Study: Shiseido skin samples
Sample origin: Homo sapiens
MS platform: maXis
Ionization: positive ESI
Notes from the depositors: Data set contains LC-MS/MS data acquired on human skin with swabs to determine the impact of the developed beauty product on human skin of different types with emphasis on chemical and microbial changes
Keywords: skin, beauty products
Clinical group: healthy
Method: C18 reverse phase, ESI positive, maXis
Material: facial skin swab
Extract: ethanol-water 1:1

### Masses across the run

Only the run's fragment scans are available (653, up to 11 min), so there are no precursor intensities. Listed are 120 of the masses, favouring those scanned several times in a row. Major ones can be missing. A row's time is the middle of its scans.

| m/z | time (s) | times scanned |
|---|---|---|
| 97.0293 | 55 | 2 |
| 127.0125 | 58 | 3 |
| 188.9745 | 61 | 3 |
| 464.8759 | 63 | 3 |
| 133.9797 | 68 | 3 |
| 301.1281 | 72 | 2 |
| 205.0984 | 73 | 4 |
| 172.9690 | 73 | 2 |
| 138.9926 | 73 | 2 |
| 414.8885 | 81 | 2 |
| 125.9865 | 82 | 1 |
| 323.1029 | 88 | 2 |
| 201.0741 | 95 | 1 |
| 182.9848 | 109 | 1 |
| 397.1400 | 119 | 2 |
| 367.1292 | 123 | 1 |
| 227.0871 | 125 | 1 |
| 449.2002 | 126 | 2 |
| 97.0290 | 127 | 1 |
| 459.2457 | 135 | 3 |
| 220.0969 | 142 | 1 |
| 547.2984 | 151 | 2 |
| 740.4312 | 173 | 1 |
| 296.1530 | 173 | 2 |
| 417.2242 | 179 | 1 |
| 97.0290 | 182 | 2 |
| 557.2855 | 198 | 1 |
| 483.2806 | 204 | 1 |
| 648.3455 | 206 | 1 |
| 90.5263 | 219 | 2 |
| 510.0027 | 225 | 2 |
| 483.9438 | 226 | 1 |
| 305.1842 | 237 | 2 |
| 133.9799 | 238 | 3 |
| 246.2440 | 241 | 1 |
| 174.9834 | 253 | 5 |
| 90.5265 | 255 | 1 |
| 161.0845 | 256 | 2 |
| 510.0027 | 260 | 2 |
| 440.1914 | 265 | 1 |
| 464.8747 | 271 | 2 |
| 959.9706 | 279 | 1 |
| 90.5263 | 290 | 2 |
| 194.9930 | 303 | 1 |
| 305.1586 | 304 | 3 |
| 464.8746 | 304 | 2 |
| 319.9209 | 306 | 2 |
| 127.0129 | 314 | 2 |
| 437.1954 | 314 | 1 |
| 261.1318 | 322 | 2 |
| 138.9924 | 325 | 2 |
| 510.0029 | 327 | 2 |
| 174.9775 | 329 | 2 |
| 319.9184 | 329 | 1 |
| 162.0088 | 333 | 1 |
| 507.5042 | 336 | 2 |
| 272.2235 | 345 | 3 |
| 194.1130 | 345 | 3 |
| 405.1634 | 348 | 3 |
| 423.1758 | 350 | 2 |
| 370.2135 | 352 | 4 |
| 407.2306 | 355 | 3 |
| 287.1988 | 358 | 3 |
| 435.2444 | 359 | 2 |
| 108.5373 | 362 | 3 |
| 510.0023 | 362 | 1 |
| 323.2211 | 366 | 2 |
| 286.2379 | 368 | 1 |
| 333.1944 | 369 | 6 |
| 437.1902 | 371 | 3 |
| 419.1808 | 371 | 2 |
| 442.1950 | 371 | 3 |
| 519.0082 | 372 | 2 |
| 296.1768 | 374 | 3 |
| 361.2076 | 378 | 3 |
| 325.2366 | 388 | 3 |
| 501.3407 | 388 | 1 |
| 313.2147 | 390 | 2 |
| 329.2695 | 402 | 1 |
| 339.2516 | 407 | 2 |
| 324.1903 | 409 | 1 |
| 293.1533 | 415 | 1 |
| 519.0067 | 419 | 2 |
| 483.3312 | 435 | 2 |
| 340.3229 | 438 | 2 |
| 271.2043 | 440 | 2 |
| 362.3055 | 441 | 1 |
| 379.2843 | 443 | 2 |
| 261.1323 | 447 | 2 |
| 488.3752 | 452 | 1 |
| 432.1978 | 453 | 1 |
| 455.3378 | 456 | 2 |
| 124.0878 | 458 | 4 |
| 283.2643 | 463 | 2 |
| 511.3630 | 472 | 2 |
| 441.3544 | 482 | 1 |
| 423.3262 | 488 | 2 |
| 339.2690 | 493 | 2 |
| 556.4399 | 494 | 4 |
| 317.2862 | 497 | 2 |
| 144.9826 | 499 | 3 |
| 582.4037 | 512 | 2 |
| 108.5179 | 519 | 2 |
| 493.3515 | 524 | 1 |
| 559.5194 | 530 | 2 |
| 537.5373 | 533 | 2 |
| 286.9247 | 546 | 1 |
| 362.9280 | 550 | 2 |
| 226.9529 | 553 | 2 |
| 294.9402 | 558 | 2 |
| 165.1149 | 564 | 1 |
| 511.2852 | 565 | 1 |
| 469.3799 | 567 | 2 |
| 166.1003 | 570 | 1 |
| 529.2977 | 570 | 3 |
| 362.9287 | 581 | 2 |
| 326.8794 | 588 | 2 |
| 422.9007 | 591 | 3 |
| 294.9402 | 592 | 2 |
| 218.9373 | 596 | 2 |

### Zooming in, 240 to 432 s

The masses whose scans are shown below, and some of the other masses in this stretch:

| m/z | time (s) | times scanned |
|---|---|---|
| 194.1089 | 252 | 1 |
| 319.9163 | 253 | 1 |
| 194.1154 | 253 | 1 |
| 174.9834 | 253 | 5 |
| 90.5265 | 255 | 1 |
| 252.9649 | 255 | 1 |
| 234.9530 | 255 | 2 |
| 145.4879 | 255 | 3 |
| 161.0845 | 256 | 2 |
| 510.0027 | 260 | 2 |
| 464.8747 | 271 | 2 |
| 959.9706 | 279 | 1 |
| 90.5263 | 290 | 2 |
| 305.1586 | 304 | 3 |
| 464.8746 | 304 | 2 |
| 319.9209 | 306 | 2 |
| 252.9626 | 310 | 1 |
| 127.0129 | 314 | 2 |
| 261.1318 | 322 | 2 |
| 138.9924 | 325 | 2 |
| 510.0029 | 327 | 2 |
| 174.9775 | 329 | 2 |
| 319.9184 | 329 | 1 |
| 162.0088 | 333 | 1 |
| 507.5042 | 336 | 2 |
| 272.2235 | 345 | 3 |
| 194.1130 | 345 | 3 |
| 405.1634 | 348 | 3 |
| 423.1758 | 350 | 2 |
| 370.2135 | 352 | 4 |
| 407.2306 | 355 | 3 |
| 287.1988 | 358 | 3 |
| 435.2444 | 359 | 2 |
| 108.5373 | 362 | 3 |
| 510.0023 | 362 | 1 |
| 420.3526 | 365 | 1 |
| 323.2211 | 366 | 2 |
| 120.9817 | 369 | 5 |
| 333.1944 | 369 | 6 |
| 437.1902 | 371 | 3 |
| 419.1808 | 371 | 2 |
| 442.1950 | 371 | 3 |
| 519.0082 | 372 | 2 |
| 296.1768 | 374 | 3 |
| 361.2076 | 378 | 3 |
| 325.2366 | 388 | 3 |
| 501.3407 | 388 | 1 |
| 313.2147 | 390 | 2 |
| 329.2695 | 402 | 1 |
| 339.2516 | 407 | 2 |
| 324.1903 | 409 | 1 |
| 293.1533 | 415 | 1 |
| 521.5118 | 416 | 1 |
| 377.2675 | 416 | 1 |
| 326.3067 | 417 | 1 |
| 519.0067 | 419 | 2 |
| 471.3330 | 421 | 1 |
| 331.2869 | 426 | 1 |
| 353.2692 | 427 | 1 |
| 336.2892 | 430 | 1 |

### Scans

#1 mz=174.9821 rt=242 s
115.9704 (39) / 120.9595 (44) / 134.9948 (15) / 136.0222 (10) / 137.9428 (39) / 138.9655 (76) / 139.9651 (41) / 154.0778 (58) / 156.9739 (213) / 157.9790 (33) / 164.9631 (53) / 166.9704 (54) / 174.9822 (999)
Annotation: Reads as inorganic or metal-containing ion. A better scan would help confirm this.

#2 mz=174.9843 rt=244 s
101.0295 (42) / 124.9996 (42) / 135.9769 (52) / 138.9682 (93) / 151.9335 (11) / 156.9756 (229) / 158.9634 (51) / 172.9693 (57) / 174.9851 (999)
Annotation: Reads as inorganic or metal-containing ion. A better scan would help confirm this.

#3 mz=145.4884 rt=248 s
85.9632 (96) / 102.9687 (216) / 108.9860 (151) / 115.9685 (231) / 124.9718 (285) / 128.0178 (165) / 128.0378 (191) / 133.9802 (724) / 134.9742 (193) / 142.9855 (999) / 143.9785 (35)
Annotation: Reads as inorganic or metal-containing ion.

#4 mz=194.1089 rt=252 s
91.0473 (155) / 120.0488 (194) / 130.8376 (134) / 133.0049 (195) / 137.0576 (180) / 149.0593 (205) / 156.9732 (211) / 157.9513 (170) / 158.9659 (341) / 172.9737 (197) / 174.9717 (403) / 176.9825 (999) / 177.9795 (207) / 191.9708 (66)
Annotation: Reads as inorganic or metal-containing ion. A better scan would help confirm this.

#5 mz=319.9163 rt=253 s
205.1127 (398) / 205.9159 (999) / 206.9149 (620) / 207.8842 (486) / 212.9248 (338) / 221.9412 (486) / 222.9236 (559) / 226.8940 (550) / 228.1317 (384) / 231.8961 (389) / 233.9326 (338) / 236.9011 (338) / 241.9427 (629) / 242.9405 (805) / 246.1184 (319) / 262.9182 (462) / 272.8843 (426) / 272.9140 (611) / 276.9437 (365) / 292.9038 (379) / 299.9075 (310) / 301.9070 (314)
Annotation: Losses from the precursor: H2O to 301.9070, HF to 299.9075, HCN to 292.9038, H3PO4 to 221.9412.

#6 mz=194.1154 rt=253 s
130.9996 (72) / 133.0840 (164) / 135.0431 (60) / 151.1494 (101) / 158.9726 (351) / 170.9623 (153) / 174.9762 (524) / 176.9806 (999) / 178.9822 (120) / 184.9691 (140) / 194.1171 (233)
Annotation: Reads as inorganic or metal-containing ion.

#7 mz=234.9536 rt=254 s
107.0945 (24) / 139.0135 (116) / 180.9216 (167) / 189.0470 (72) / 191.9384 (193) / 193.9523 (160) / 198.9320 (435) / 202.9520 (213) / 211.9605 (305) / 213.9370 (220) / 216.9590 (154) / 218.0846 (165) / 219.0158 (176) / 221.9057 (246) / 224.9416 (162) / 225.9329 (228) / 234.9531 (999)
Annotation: Reads as inorganic or metal-containing ion. A better scan would help confirm this.

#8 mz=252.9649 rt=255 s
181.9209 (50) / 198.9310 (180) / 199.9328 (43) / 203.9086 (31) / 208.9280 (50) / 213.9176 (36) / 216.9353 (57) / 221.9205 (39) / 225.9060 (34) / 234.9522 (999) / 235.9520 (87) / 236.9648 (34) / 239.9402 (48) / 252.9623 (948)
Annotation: Reads as inorganic or metal-containing ion.

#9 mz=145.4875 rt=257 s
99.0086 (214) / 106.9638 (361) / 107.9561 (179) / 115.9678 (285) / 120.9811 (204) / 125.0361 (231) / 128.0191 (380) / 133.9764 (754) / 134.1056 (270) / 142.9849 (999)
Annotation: Reads as inorganic or metal-containing ion.

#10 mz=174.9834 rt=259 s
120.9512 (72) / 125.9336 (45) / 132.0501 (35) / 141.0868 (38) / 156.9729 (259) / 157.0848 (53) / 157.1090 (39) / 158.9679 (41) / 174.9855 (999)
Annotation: Reads as inorganic or metal-containing ion. A better scan would help confirm this.

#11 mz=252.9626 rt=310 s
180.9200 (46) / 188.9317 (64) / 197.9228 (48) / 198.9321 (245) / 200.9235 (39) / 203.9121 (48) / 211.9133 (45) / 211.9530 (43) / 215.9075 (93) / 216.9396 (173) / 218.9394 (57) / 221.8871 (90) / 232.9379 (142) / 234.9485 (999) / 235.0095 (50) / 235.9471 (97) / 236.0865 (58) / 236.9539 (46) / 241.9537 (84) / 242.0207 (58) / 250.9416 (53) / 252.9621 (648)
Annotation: Reads as inorganic or metal-containing ion.

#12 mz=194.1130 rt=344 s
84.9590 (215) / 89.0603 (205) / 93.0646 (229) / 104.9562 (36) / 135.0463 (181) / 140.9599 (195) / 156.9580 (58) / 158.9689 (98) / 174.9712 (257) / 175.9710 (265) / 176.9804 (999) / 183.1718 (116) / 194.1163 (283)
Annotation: Reads as inorganic or metal-containing ion. A better scan would help confirm this.

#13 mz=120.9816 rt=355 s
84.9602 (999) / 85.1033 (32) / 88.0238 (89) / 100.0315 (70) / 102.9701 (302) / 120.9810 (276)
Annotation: Reads as calcium adduct ion (CaCH5O4+). A better scan would help confirm this.

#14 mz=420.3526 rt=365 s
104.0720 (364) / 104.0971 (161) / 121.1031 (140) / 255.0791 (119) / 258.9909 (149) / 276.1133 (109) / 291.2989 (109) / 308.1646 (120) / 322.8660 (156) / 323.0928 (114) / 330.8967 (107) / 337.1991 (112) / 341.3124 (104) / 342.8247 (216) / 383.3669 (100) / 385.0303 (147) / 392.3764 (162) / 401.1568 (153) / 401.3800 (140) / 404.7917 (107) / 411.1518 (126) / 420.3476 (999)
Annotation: Not annotated.

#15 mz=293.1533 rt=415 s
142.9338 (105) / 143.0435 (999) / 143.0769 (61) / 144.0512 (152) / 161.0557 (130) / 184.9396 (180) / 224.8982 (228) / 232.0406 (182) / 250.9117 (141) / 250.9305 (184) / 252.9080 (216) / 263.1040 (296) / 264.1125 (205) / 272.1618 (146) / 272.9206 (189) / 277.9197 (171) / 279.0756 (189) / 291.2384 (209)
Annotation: Tentative composition C18H22NaO2+. Another ion of the same compound would help confirm this. Some main peaks are unassigned, so the spectrum may be mixed.

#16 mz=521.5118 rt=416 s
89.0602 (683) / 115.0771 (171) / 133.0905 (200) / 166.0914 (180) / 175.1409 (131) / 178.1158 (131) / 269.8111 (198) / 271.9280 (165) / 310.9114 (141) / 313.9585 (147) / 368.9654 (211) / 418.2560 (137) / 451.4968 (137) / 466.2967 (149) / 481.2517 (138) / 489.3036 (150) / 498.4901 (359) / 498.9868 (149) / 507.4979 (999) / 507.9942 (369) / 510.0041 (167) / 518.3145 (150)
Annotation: Unknown.

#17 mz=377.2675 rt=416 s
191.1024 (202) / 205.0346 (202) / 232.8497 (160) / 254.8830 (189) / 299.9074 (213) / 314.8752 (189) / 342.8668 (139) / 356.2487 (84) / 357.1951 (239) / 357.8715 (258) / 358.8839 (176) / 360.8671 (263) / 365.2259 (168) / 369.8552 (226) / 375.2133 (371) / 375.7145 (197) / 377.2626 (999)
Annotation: Tentative composition C21H38NaO4+. Another ion of the same compound would help confirm this. Some main peaks are unassigned, so the spectrum may be mixed.

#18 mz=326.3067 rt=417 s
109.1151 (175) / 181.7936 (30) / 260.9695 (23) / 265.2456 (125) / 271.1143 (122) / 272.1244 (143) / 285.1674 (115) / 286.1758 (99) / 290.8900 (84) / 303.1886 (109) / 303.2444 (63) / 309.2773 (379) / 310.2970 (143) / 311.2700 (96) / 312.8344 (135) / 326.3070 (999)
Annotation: Tentative composition C20H40NO2+.

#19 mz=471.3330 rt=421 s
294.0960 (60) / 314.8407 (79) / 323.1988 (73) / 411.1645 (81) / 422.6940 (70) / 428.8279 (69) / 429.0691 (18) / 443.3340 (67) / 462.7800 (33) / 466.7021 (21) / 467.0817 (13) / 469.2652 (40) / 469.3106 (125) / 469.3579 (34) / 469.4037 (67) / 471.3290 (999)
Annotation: Tentative composition C24H48NaO7+. Another ion of the same compound would help confirm this.

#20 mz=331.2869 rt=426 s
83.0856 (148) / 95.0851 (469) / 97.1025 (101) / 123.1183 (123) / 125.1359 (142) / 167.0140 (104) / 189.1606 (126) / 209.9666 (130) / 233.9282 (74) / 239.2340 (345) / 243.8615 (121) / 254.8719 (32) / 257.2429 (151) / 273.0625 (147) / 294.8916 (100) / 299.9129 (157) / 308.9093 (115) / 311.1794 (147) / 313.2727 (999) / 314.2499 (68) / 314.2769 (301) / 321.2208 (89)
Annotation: Fragments: 313.2727 C19H37O3+, 123.1183 C9H15+, 97.1025 C7H13+, 95.0851 C7H11+, 83.0856 C6H11+. Tentatively the lipid MG 16:0 (C19H38O4, [M+H]+).

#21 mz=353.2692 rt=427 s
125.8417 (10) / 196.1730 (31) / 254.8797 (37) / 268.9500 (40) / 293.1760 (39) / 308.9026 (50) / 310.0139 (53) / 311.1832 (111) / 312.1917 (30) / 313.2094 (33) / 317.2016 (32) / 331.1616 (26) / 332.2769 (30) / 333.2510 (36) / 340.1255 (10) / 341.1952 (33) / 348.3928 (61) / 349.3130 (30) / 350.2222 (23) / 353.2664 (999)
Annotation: Appears at about the same time as scan 20, and together they fit one molecule, C19H38O4, as [M+H]+ there and [M+Na]+ here. So this ion is probably C19H38NaO4+.

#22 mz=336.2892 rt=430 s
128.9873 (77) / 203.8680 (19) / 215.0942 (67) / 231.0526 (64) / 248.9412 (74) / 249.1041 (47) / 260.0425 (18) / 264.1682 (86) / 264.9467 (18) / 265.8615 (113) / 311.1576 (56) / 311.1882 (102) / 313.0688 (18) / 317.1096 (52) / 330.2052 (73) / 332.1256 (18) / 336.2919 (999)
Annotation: Tentative composition C19H39NNaO2+. Another ion of the same compound would help confirm this.

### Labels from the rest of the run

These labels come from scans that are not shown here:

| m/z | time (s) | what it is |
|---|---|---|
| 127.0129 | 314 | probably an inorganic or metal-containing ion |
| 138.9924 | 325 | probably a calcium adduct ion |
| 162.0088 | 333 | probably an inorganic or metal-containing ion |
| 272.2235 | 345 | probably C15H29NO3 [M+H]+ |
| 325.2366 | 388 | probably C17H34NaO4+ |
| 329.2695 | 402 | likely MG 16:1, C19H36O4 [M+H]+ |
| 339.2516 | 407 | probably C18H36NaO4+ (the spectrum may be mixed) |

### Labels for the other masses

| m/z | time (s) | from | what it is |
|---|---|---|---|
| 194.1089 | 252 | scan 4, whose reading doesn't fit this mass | unknown |
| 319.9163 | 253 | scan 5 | unknown |
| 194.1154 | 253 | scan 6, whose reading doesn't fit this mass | unknown |
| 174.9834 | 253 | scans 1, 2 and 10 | probably an inorganic or metal-containing ion |
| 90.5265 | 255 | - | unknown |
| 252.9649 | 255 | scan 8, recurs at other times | probably an inorganic or metal-containing ion (perhaps background, or a peak's tail) |
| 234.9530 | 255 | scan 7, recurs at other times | probably an inorganic or metal-containing ion (perhaps background, or a peak's tail) |
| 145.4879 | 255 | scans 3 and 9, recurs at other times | probably an inorganic or metal-containing ion (perhaps background, or a peak's tail) |
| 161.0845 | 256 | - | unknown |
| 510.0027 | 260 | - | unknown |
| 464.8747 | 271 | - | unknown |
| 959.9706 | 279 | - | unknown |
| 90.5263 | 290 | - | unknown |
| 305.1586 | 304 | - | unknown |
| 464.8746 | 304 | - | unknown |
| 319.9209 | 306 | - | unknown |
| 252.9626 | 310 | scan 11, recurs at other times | probably an inorganic or metal-containing ion (perhaps background, or a peak's tail) |
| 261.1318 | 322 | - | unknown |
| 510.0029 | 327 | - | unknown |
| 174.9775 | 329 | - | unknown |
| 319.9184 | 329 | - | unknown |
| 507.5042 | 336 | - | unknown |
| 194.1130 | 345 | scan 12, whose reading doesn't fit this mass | unknown |
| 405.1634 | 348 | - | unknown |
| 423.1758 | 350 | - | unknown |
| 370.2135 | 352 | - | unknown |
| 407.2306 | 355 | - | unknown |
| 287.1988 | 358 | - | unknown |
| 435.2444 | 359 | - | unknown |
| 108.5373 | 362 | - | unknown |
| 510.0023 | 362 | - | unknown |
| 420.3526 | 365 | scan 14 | unknown |
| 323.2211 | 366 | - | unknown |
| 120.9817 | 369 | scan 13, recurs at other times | probably a calcium adduct ion (perhaps background, or a peak's tail) |
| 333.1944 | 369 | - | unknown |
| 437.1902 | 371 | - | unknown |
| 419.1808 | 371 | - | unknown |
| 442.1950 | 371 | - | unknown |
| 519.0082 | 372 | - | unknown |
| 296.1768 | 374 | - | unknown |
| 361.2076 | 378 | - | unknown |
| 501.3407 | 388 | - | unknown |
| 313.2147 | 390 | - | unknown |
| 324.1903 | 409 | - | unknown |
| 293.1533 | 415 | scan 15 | tentatively C18H22NaO2+ (the spectrum may be mixed) |
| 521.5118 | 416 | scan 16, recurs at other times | unknown (perhaps background, or a peak's tail) |
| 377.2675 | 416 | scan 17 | tentatively C21H38NaO4+ (the spectrum may be mixed) |
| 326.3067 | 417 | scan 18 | tentatively C20H40NO2+ |
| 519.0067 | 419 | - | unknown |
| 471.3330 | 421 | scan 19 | tentatively C24H48NaO7+ |
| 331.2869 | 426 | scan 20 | tentatively MG 16:0, C19H38O4 [M+H]+ |
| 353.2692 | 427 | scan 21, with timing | probably [M+Na]+ of the molecule that gives 331.2869 (tentatively MG 16:0) |
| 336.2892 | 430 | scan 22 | tentatively C19H39NNaO2+ |

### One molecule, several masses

- At 426 s, 2 masses probably come from one molecule, tentatively MG 16:0 (C19H38O4): 331.2869 [M+H]+ and 353.2692 [M+Na]+.